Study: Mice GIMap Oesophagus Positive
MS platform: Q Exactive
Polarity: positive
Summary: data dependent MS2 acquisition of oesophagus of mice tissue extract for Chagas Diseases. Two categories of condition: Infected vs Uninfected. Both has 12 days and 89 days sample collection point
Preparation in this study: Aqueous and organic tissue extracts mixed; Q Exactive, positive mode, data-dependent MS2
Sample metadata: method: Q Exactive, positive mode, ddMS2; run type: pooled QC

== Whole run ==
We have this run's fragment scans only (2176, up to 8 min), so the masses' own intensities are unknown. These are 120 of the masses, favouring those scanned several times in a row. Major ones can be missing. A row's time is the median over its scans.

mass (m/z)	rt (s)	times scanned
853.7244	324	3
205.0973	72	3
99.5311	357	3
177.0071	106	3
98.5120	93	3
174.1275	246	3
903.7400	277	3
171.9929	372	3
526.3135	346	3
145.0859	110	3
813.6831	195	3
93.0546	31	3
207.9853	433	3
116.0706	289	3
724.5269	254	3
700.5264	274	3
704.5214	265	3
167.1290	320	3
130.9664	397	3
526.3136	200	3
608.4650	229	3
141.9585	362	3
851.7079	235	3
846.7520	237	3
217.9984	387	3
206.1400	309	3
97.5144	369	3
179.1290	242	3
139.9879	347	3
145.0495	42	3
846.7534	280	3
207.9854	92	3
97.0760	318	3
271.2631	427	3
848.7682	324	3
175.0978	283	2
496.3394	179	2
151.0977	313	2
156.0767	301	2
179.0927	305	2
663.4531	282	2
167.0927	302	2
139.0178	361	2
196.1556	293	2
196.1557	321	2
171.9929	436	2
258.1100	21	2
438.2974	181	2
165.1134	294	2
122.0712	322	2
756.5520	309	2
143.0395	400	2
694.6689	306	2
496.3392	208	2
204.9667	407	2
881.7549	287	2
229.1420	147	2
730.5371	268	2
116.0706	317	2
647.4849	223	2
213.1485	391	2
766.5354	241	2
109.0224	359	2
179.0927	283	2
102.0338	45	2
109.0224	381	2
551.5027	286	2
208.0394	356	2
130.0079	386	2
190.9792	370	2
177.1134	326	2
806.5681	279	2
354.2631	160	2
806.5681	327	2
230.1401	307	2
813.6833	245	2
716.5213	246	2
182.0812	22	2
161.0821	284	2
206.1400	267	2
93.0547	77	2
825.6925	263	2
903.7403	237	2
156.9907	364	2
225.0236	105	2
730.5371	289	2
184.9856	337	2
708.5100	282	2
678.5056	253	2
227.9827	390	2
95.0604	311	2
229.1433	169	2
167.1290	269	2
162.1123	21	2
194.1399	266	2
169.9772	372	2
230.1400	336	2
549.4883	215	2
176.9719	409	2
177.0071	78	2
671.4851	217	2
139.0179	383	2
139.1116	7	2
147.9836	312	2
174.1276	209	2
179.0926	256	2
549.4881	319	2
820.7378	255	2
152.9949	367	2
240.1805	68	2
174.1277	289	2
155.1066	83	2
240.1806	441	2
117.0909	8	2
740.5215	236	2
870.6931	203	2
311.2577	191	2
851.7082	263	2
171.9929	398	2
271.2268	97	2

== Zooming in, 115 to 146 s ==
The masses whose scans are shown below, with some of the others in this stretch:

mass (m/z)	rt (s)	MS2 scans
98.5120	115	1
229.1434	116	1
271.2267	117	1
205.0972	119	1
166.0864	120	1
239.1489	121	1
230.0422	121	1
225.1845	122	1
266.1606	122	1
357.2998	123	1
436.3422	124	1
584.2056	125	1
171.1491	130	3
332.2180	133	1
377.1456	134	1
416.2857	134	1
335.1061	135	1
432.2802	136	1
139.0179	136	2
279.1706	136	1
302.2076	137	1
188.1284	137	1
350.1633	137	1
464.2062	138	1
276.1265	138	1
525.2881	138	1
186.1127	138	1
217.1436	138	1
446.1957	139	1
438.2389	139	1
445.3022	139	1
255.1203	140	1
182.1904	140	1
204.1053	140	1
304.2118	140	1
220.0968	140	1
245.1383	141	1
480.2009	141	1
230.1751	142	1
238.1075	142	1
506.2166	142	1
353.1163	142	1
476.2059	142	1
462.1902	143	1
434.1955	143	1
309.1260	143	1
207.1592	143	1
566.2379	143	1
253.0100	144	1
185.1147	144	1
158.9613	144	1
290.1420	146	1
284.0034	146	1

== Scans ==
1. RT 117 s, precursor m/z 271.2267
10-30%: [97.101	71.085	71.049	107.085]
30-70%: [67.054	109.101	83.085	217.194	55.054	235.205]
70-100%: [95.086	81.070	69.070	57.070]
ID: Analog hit: FA 18:2;O | [M+H]+ | delta -26.0157 | -C2H2. That gives C16H30O3 ([M+H]+). Suggests C2H2 fewer. Treat the relationship as a lead only.
Peaks: 55.054: C4H7+ | 57.070: C4H9+ | 67.054: C5H7+ | 69.070: C5H9+ | 71.049: C4H7O+ | 71.085: C5H11+ | 81.070: C6H9+ loss of C10H22O3 | 83.085: C6H11+ loss of C10H20O3 | 95.086: C7H11+ loss of C9H20O3 | 97.101: C7H13+ loss of C9H18O3 | 107.085: C8H11+ | 109.101: C8H13+ loss of C8H18O3 | 217.194: C16H25+ loss of 3 H2O | 235.205: C16H27O+ loss of 2 H2O

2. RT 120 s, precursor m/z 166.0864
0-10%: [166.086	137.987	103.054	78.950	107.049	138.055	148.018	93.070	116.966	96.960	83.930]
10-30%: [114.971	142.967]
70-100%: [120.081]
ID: Likely formula C9H11NO2 ([M+H]+, ion C9H12NO2+). Confidence 0.99.
Peaks: 103.054: C8H7+ loss of CH5NO2 | 120.081: C8H10N+ loss of CH2O2 | 166.086: C9H12NO2+ precursor

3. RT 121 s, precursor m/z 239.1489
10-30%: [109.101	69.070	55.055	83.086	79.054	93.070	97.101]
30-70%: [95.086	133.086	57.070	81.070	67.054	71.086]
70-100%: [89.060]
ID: Composition C10H23O6+; not identified further. Confidence 0.98.
Peaks: 55.055: C4H7+ | 57.070: C4H9+ loss of C6H14O6 | 67.054: C5H7+ | 69.070: C5H9+ | 71.086: C5H11+ loss of C5H12O6 | 79.054: C6H7+ | 81.070: C6H9+ | 83.086: C6H11+ | 89.060: C4H9O2+ loss of C6H14O4 | 93.070: C7H9+ | 95.086: C7H11+ | 97.101: C7H13+ | 109.101: C8H13+ | 133.086: C6H13O3+ loss of C4H10O3

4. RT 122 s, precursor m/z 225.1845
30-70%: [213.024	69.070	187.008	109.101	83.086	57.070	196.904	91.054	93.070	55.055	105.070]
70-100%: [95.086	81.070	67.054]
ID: Low-mass fragments fit 109.101 C8H13+, 95.086 C7H11+, 93.070 C7H9+, 83.086 C6H11+, 81.070 C6H9+, 69.070 C5H9+, 67.054 C5H7+, 57.070 C4H9+, 55.055 C4H7+.

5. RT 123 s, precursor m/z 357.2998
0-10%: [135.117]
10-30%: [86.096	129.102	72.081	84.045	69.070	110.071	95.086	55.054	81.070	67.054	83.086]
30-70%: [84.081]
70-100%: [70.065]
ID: Low-mass fragments fit 135.117 C10H15+, 129.102 C6H13N2O+, 110.071 C5H8N3+, 95.086 C7H11+, 86.096 C5H12N+, 84.081 C5H10N+, 84.045 C4H6NO+, 83.086 C6H11+, 81.070 C6H9+, 72.081 C4H10N+, 70.065 C4H8N+, 69.070 C5H9+, 67.054 C5H7+, 55.054 C4H7+.

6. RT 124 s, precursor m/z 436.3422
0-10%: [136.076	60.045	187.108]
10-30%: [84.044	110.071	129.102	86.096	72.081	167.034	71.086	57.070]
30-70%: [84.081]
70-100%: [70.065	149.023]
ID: Composition C26H46NO4+; not identified further. Confidence 0.99.
Peaks: 57.070: C4H9+ | 71.086: C5H11+ | 149.023: C8H5O3+ | 167.034: C8H7O4+

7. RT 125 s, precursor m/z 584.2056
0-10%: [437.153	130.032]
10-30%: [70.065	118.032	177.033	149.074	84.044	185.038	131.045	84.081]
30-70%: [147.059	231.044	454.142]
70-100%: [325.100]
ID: Likely formula C21H37N5O10S2 ([M+H]+, ion C21H38N5O10S2+). Confidence 0.95.
Peaks: 70.065: C4H8N+ | 84.044: C4H6NO+ | 84.081: C5H10N+ | 118.032: C4H8NOS+ | 130.032: C5H8NOS+ | 131.045: C4H7N2O3+ | 147.059: C5H11N2OS+ | 149.074: C5H13N2OS+ | 437.153: C16H29N4O6S2+ loss of C5H9NO4 | 454.142: C15H28N5O7S2+ loss of C6H10O3
Ranked candidates for C21H37N5O10S2 [M+H]+: CC(C)(CO)C(O)C(=O)NCCC(=O)NCCSSCC(NC(=O)CCC(N)C(=O)O)C(=O)NCC(=O)O (in silico): 0.23 | other: 0.77

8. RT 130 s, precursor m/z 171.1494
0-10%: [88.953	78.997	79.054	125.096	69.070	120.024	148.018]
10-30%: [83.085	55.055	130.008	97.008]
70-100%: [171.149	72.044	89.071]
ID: Likely formula C9H18N2O ([M+H]+, ion C9H19N2O+). Confidence 0.90.
Peaks: 55.055: C4H7+ loss of C5H12N2O | 69.070: C5H9+ loss of C4H10N2O | 72.044: C3H6NO+ loss of C6H13N | 79.054: C6H7+ | 83.085: C6H11+ loss of C3H8N2O | 89.071: C3H9N2O+ loss of C6H10 | 125.096: C8H13O+ loss of CH6N2 | 171.149: C9H19N2O+ precursor
Ranked candidates for C9H18N2O [M+H]+: 3-Cyclohexyl-1,1-dimethylurea, CN(C)C(=O)NC1CCCCC1: 0.32 | other: 0.68

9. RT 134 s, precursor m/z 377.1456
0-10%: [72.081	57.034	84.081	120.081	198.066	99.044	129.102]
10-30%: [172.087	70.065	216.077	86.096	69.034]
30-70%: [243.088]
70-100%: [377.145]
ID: Level 3: C17H20N4O6 | [M+H]+ | Riboflavin or isomer | Cc1cc2nc3c(O)nc(=O)nc-3n(CC(O)C(O)C(O)CO)c2cc1C.
Peaks: 57.034: C3H5O+ | 69.034: C4H5O+ | 99.044: C5H7O2+ | 172.087: C10H10N3+ | 198.066: C11H8N3O+ loss of C6H13NO5 | 216.077: C11H10N3O2+ loss of C6H11NO4 | 243.088: C12H11N4O2+ loss of C5H10O4 | 377.145: C17H21N4O6+ precursor

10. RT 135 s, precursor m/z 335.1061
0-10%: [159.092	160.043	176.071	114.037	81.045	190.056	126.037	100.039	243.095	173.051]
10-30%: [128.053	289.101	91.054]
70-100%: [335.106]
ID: [M+H]+ of C16H18N2O4S. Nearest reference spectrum Penicillin G, CC1(C)SC2C(NC(=O)Cc3ccccc3)C(=O)N2C1C(=O)O; the fit is partial, so an isomer is as likely.
Peaks: 81.045: C4H5N2+ | 91.054: C7H7+ | 100.039: C4H6NO2+ | 114.037: C5H8NS+ | 126.037: C6H8NS+ | 128.053: C6H10NS+ | 159.092: C10H11N2+ loss of C6H8O4S | 160.043: C6H10NO2S+ loss of C10H9NO2 | 176.071: C10H10NO2+ loss of C6H9NO2S | 190.056: C10H10N2S+• | 243.095: C14H15N2S+ loss of C2H4O4 | 289.101: C15H17N2O2S+ loss of CH2O2 | 335.106: C16H19N2O4S+ precursor

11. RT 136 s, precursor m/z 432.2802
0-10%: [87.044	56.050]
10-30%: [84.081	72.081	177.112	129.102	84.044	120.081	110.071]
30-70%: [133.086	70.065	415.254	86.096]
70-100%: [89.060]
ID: Composition C18H42NO10+; not identified further. Confidence 1.00. Class: Organooxygen compounds.
Peaks: 87.044: C4H7O2+ | 89.060: C4H9O2+ | 133.086: C6H13O3+ | 177.112: C8H17O4+ | 415.254: C18H39O10+ loss of NH3

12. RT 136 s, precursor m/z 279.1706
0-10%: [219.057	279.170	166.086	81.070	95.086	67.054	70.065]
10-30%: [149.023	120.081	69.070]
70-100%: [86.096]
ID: Likely formula C15H22N2O3 ([M+H]+, ion C15H23N2O3+). Confidence 0.99. Class: Carboxylic acids and derivatives.
Peaks: 69.070: C5H9+ | 86.096: C5H12N+ loss of C10H11NO3 | 120.081: C8H10N+ loss of C7H13NO3 | 149.023: C8H5O3+ loss of C7H18N2 | 166.086: C9H12NO2+ loss of C6H11NO | 279.170: C15H23N2O3+ precursor
Ranked candidates for C15H22N2O3 [M+H]+: H-Ile-Phe, CCC(C)C(N)C(=O)NC(Cc1ccccc1)C(=O)O: 0.17 | H-Leu-Phe-OH, CC(C)CC(N)C(=O)NC(Cc1ccccc1)C(=O)O: 0.06 | other: 0.77

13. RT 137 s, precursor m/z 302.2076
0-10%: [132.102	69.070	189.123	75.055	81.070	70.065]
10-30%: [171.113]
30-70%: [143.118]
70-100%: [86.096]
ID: Likely formula C14H27N3O4 ([M+H]+, ion C14H28N3O4+). Confidence 0.98.
Peaks: 69.070: C5H9+ | 75.055: C2H7N2O+ | 86.096: C5H12N+ | 132.102: C6H14NO2+ loss of C8H14N2O2 | 143.118: C7H15N2O+ loss of C7H13NO3 | 171.113: C8H15N2O2+ loss of C6H13NO2 | 189.123: C8H17N2O3+ loss of C6H11NO
Ranked candidates for C14H27N3O4 [M+H]+: Gly-Ile-Ile, CCC(C)C(NC(=O)C(NC(=O)CN)C(C)CC)C(=O)O: 0.17 | Gly-Leu-Ile, CCC(C)C(NC(=O)C(CC(C)C)NC(=O)CN)C(=O)O: 0.05 | Gly-Ile-Leu, CCC(C)C(NC(=O)CN)C(=O)NC(CC(C)C)C(=O)O: 0.04 | other: 0.74

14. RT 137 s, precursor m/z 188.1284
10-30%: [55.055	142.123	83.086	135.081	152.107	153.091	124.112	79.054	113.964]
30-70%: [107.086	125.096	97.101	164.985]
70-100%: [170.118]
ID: Likely formula C9H17NO3 ([M+H]+, ion C9H18NO3+). Confidence 0.94.
Peaks: 55.055: C4H7+ loss of C5H11NO3 | 79.054: C6H7+ | 83.086: C6H11+ loss of C3H7NO3 | 97.101: C7H13+ loss of C2H5NO3 | 107.086: C8H11+ | 124.112: C8H14N+ loss of CH2O2 + H2O | 125.096: C8H13O+ loss of CH5NO2 | 135.081: C9H11O+ loss of 2 H2O + NH3 | 142.123: C8H16NO+ loss of CH2O2 | 152.107: C9H14NO+ loss of 2 H2O | 153.091: C9H13O2+ loss of H2O + NH3 | 170.118: C9H16NO2+ loss of H2O
Ranked candidates for C9H17NO3 [M+H]+: 9-amino-9-oxononanoic acid, NC(=O)CCCCCCCC(=O)O: 0.52 | 8-amino-7-oxononanoic acid, CC(N)C(=O)CCCCCC(=O)O: 0.07 | 8-amino-2-methyl-8-oxooctanoic acid, CC(CCCCCC(N)=O)C(=O)O: 0.05 | other: 0.36

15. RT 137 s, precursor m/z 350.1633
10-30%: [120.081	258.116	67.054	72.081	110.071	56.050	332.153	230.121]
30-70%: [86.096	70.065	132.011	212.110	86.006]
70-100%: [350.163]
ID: Likely formula C15H27NO6S ([M+H]+, ion C15H28NO6S+). Confidence 0.88.
Peaks: 56.050: C3H6N+ | 67.054: C5H7+ | 70.065: C4H8N+ | 72.081: C4H10N+ | 86.006: C3H4NS+ | 86.096: C5H12N+ | 120.081: C8H10N+ | 132.011: C4H6NO2S+ | 212.110: C11H18NOS+ loss of C4H10O5 | 230.121: C11H20NO2S+ loss of C4H8O4 | 258.116: C12H20NO3S+ loss of C3H8O3 | 332.153: C15H26NO5S+ loss of H2O | 350.163: C15H28NO6S+ precursor
Ranked candidates for C15H27NO6S [M+H]+: O=C(CCCCCCCC1NC(C(=O)O)CS1)OCC(O)CO (in silico): 0.21 | other: 0.79

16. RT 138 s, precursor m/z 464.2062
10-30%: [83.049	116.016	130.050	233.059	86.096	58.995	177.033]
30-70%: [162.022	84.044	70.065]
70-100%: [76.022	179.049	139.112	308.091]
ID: [M+H]+ of C19H33N3O8S. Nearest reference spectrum 4-hydroxynonenal glutathione, CCCCCC(O)C(CC=O)SCC(NC(=O)CCC(N)C(=O)O)C(=O)NCC(=O)O; the fit is partial, so an isomer is as likely.
Peaks: 76.022: C2H6NS+ | 83.049: C5H7O+ | 84.044: C4H6NO+ | 86.096: C5H12N+ | 116.016: C4H6NOS+ | 130.050: C5H8NO3+ | 139.112: C9H15O+ | 162.022: C5H8NO3S+ | 308.091: C10H18N3O6S+ loss of C9H16O2

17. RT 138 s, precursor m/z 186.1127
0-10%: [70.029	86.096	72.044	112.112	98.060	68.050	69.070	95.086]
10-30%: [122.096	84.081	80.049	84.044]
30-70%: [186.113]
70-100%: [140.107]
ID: Composition C9H16NO3+; not identified further. Confidence 1.00. Class: Carboxylic acids and derivatives.
Peaks: 68.050: C4H6N+ loss of C5H10O3 | 70.029: C3H4NO+ loss of C6H12O2 | 72.044: C3H6NO+ loss of C6H10O2 | 80.049: C5H6N+ loss of C4H10O3 | 84.044: C4H6NO+ loss of C5H10O2 | 84.081: C5H10N+ loss of C4H6O3 | 86.096: C5H12N+ loss of C4H4O3 | 98.060: C5H8NO+ loss of C4H8O2 | 112.112: C7H14N+ loss of C2H2O3 | 122.096: C8H12N+ loss of CH2O2 + H2O | 140.107: C8H14NO+ loss of CH2O2 | 186.113: C9H16NO3+ precursor

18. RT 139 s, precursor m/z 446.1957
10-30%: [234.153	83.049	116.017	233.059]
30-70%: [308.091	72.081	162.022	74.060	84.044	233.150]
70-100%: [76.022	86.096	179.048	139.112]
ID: [M+H]+ of C19H31N3O7S. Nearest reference: *NC(CCC(=O)NC(CS)C(=O)NCC(=O)O)C(=O)O with * = one 9:1 acyl chain; the fit is partial. The chain is known only by its carbons and double bonds.
Peaks: 72.081: C4H10N+ | 74.060: C3H8NO+ | 76.022: C2H6NS+ | 83.049: C5H7O+ | 84.044: C4H6NO+ | 86.096: C5H12N+ | 116.017: C4H6NOS+ | 139.112: C9H15O+ | 162.022: C5H8NO3S+ | 233.150: C10H21N2O4+ | 234.153: C11H24NO2S+ | 308.091: C10H18N3O6S+ loss of C9H14O

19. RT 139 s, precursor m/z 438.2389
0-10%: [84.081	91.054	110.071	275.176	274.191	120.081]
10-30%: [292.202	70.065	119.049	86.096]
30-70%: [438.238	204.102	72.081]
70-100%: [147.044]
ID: Tentatively Dicoumaroyl Spermidine, O=C(C=Cc1ccc(O)cc1)NCCCCNCCCNC(=O)C=Cc1ccc(O)cc1 (C25H31N3O4, [M+H]+). Confidence 0.52.
Peaks: 70.065: C4H8N+ | 72.081: C4H10N+ | 84.081: C5H10N+ | 86.096: C5H12N+ | 91.054: C7H7+ | 110.071: C5H8N3+ | 119.049: C8H7O+ | 120.081: C8H10N+ | 147.044: C9H7O2+ | 204.102: C12H14NO2+ | 274.191: C16H24N3O+ loss of C9H8O3 | 275.176: C16H23N2O2+ loss of C9H9NO2 | 292.202: C16H26N3O2+ loss of C9H6O2 | 438.238: C25H32N3O4+ precursor
Ranked candidates for C25H31N3O4 [M+H]+: Dicoumaroyl Spermidine, O=C(C=Cc1ccc(O)cc1)NCCCCNCCCNC(=O)C=Cc1ccc(O)cc1: 0.52 | O=C1CC(c2ccc(O)cc2)NCCCN(C(=O)C=Cc2ccc(O)cc2)CCCCN1: 0.09 | O=C1CC(c2ccc(O)cc2)NCCCCN(C(=O)C=Cc2ccc(O)cc2)CCCN1 (in silico): 0.03 | other: 0.36

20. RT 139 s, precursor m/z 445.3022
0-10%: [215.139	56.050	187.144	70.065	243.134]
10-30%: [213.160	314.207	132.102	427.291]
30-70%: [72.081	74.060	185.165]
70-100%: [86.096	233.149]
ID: Likely formula C21H40N4O6 ([M+H]+, ion C21H41N4O6+). Confidence 0.99.
Peaks: 56.050: C3H6N+ | 70.065: C4H8N+ | 72.081: C4H10N+ | 74.060: C3H8NO+ | 86.096: C5H12N+ | 132.102: C6H14NO2+ | 185.165: C10H21N2O+ | 187.144: C9H19N2O2+ | 213.160: C11H21N2O2+ | 215.139: C10H19N2O3+ | 233.149: C10H21N2O4+ | 243.134: C11H19N2O4+ | 314.207: C15H28N3O4+ loss of C6H13NO2 | 427.291: C21H39N4O5+ loss of H2O

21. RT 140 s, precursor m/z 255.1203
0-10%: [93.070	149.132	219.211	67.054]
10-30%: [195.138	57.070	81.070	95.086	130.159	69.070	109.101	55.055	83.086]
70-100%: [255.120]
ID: Ion formula probably C11H20NaO5+. The call may need more than this one scan. Confidence 0.69.
Peaks: 55.055: C4H7+ | 57.070: C4H9+ loss of C7H11NaO5 | 67.054: C5H7+ loss of C6H13NaO5 | 69.070: C5H9+ loss of C6H11NaO5 | 81.070: C6H9+ loss of C5H11NaO5 | 83.086: C6H11+ loss of C5H9NaO5 | 93.070: C7H9+ | 95.086: C7H11+ loss of C4H9NaO5 | 109.101: C8H13+ loss of C3H7NaO5 | 255.120: C11H20NaO5+ precursor

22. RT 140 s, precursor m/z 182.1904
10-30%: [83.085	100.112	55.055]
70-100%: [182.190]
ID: Composition C12H24N+; not identified further. Confidence 1.00.
Peaks: 55.055: C4H7+ loss of C8H17N | 83.085: C6H11+ loss of C6H13N | 100.112: C6H14N+ loss of C6H10 | 182.190: C12H24N+ precursor

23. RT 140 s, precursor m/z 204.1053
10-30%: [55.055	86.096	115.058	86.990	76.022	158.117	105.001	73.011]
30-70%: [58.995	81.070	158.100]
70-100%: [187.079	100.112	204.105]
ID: Composition C9H18NO2S+; not identified further. Confidence 1.00. Class: Carboxylic acids and derivatives.
Peaks: 55.055: C4H7+ loss of C5H11NO2S | 58.995: C2H3S+ loss of C7H15NO2 | 73.011: C3H5S+ loss of C6H13NO2 | 76.022: C2H6NS+ loss of C7H12O2 | 81.070: C6H9+ loss of C3H9NO2S | 86.096: C5H12N+ loss of C4H6O2S | 86.990: C3H3OS+ loss of C6H15NO | 100.112: C6H14N+ loss of C3H4O2S | 105.001: C3H5O2S+ loss of C6H13N | 115.058: C6H11S+ loss of C3H7NO2 | 158.100: C8H16NS+ loss of CH2O2 | 158.117: C8H16NO2+ loss of CH2S | 187.079: C9H15O2S+ loss of NH3 | 204.105: C9H18NO2S+ precursor

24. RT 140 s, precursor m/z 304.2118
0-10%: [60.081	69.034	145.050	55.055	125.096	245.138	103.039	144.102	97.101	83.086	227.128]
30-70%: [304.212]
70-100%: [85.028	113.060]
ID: Lipid: CAR 8:0;O (C15H29NO5, [M+H]+). The places of the oxygens and of any double bond are not determined.
Peaks: 55.055: C4H7+ | 60.081: C3H10N+ | 69.034: C4H5O+ | 85.028: C4H5O2+ | 113.060: C6H9O2+ loss of C9H21NO3 | 125.096: C8H13O+ loss of C7H17NO4 | 145.050: C6H9O4+ loss of C9H21NO | 304.212: C15H30NO5+ precursor

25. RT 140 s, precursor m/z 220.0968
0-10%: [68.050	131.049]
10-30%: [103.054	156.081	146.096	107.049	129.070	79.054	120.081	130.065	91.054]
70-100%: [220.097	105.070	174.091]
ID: Composition C12H14NO3+; not identified further. Confidence 0.99.
Peaks: 68.050: C4H6N+ loss of C8H8O3 | 79.054: C6H7+ loss of C6H7NO3 | 91.054: C7H7+ loss of C5H7NO3 | 103.054: C8H7+ loss of C4H7NO3 | 105.070: C8H9+ loss of C4H5NO3 | 107.049: C7H7O+ loss of C5H7NO2 | 120.081: C8H10N+ loss of C4H4O3 | 129.070: C10H9+ loss of C2H5NO3 | 130.065: C9H8N+ loss of C3H6O3 | 131.049: C9H7O+ loss of C3H7NO2 | 146.096: C10H12N+ loss of C2H2O3 | 156.081: C11H10N+ loss of CH2O2 + H2O | 174.091: C11H12NO+ loss of CH2O2 | 220.097: C12H14NO3+ precursor

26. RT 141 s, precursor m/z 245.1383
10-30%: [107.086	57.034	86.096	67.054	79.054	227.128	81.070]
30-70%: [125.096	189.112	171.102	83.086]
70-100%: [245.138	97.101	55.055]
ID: Level 4: C12H20O5 | [M+H]+.
Peaks: 55.055: C4H7+ loss of C8H14O5 | 57.034: C3H5O+ loss of C9H16O4 | 67.054: C5H7+ loss of C7H14O5 | 79.054: C6H7+ loss of C6H14O5 | 81.070: C6H9+ loss of C6H12O5 | 83.086: C6H11+ loss of C6H10O5 | 97.101: C7H13+ loss of C5H8O5 | 107.086: C8H11+ loss of C4H10O5 | 125.096: C8H13O+ loss of C4H8O4 | 171.102: C9H15O3+ loss of C3H6O2 | 189.112: C9H17O4+ loss of C3H4O | 227.128: C12H19O4+ loss of H2O | 245.138: C12H21O5+ precursor

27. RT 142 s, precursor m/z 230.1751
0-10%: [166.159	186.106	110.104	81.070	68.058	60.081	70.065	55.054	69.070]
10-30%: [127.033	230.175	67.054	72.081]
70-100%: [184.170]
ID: Likely formula C12H23NO3 ([M+H]+, ion C12H24NO3+). Confidence 0.75.
Peaks: 55.054: C4H7+ loss of C8H17NO3 | 60.081: C3H10N+ loss of C9H14O3 | 67.054: C5H7+ loss of C7H17NO3 | 70.065: C4H8N+ loss of C8H16O3 | 72.081: C4H10N+ loss of C8H14O3 | 81.070: C6H9+ loss of C6H15NO3 | 166.159: C11H20N+ loss of CH2O2 + H2O | 184.170: C11H22NO+ loss of CH2O2 | 230.175: C12H24NO3+ precursor

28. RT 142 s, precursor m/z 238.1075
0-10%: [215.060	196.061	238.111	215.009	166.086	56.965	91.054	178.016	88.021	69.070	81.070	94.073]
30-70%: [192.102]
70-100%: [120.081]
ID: Likely formula C12H15NO4 ([M+H]+, ion C12H16NO4+). Confidence 0.96. Class: Carboxylic acids and derivatives.
Peaks: 120.081: C8H10N+ loss of C4H6O4 | 192.102: C11H14NO2+ loss of CH2O2 | 196.061: C9H10NO4+ loss of C3H6
Ranked candidates for C12H15NO4 [M+H]+: N-lactoyl-phenylalanine, CC(O)C(=O)NC(Cc1ccccc1)C(=O)O: 0.27 | other: 0.73

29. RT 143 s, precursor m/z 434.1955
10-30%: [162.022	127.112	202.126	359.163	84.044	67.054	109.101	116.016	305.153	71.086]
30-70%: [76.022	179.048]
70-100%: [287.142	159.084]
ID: Likely formula C18H31N3O7S ([M+H]+, ion C18H32N3O7S+). Confidence 0.97.
Peaks: 67.054: C5H7+ | 71.086: C5H11+ | 76.022: C2H6NS+ | 84.044: C4H6NO+ | 109.101: C8H13+ | 116.016: C4H6NOS+ | 127.112: C8H15O+ | 159.084: C8H15OS+ | 162.022: C5H8NO3S+ | 202.126: C10H20NOS+ | 287.142: C13H23N2O3S+ loss of C5H9NO4 | 305.153: C13H25N2O4S+ loss of C5H7NO3 | 359.163: C16H27N2O5S+ loss of C2H5NO2
Ranked candidates for C18H31N3O7S [M+H]+: CCCCCC(=O)CCSCC(NC(=O)CCC(N)C(=O)O)C(=O)NCC(=O)O (in silico): 0.21 | other: 0.79

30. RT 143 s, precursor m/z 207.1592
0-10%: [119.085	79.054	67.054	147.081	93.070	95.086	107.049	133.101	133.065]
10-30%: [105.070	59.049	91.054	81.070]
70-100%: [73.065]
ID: Ion formula probably C10H23O4+. Confidence 0.56.
Peaks: 59.049: C3H7O+ loss of C7H16O3 | 67.054: C5H7+ | 73.065: C4H9O+ loss of C6H14O3 | 79.054: C6H7+ | 81.070: C6H9+ | 91.054: C7H7+ | 93.070: C7H9+ | 95.086: C7H11+ | 105.070: C8H9+ | 119.085: C9H11+
Ranked candidates for C10H22O4 [M+H]+: COCC(C)OCC(C)OCC(C)O: 0.09 | decane-1,5,6,10-tetrol, OCCCCC(O)C(O)CCCCO (in silico): 0.04 | other: 0.87

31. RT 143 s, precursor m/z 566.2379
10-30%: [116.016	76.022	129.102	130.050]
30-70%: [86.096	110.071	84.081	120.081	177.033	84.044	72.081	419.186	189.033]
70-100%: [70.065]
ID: Low-mass fragments fit 130.050 C5H8NO3+, 129.102 C6H13N2O+, 120.081 C8H10N+, 110.071 C5H8N3+, 86.096 C5H12N+, 84.081 C5H10N+, 84.044 C4H6NO+, 72.081 C4H10N+, 70.065 C4H8N+.

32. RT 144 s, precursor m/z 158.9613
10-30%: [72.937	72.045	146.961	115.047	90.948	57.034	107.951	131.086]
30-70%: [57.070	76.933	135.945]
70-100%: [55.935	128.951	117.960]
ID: Likely salt cluster ion. Confidence 0.80.

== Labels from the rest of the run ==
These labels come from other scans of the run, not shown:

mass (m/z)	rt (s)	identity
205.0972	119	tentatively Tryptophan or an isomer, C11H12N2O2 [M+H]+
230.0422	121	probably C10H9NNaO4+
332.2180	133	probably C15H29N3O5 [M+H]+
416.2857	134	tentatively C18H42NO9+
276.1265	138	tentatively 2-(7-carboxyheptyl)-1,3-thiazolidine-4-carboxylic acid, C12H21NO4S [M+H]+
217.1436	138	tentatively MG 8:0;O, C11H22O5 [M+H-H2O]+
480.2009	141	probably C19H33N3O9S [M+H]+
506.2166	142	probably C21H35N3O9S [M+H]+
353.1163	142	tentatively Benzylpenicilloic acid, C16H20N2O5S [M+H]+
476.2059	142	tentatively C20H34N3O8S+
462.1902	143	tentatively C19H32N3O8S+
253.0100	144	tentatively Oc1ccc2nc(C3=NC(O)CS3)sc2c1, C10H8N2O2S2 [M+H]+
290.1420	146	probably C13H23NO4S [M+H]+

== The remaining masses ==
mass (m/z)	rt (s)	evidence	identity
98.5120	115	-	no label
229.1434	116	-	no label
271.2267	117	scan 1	probably C16H30O3 [M+H]+
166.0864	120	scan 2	probably C9H11NO2 [M+H]+
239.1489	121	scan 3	C10H23O6+
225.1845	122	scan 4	no label
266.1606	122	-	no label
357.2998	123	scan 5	no label
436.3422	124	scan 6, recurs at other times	C26H46NO4+ (perhaps background, or a peak's tail)
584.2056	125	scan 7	probably C21H37N5O10S2 [M+H]+
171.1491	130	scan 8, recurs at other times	probably C9H18N2O [M+H]+ (perhaps background, or a peak's tail)
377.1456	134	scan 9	tentatively Riboflavin or an isomer, C17H20N4O6 [M+H]+
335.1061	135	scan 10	tentatively Penicillin G or an isomer, C16H18N2O4S [M+H]+
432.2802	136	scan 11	C18H42NO10+
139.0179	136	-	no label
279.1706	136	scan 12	probably C15H22N2O3 [M+H]+
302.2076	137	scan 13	probably C14H27N3O4 [M+H]+
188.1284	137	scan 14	probably C9H17NO3 [M+H]+
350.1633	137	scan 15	probably C15H27NO6S [M+H]+
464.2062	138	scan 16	tentatively 4-hydroxynonenal glutathione or an isomer, C19H33N3O8S [M+H]+
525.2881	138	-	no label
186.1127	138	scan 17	C9H16NO3+
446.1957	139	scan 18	probably C19H31N3O7S [M+H]+
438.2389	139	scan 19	tentatively Dicoumaroyl Spermidine, C25H31N3O4 [M+H]+
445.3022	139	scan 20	probably C21H40N4O6 [M+H]+
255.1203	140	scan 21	tentatively C11H20NaO5+
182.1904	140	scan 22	C12H24N+
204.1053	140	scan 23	C9H18NO2S+
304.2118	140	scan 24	CAR 8:0;O, C15H29NO5 [M+H]+
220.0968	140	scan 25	C12H14NO3+
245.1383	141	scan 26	probably C12H20O5 [M+H]+
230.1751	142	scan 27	probably C12H23NO3 [M+H]+
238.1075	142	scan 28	probably C12H15NO4 [M+H]+
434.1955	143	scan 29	probably C18H31N3O7S [M+H]+
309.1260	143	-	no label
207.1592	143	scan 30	tentatively C10H23O4+
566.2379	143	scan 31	no label
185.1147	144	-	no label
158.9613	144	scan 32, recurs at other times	probably a salt cluster ion (perhaps background, or a peak's tail)
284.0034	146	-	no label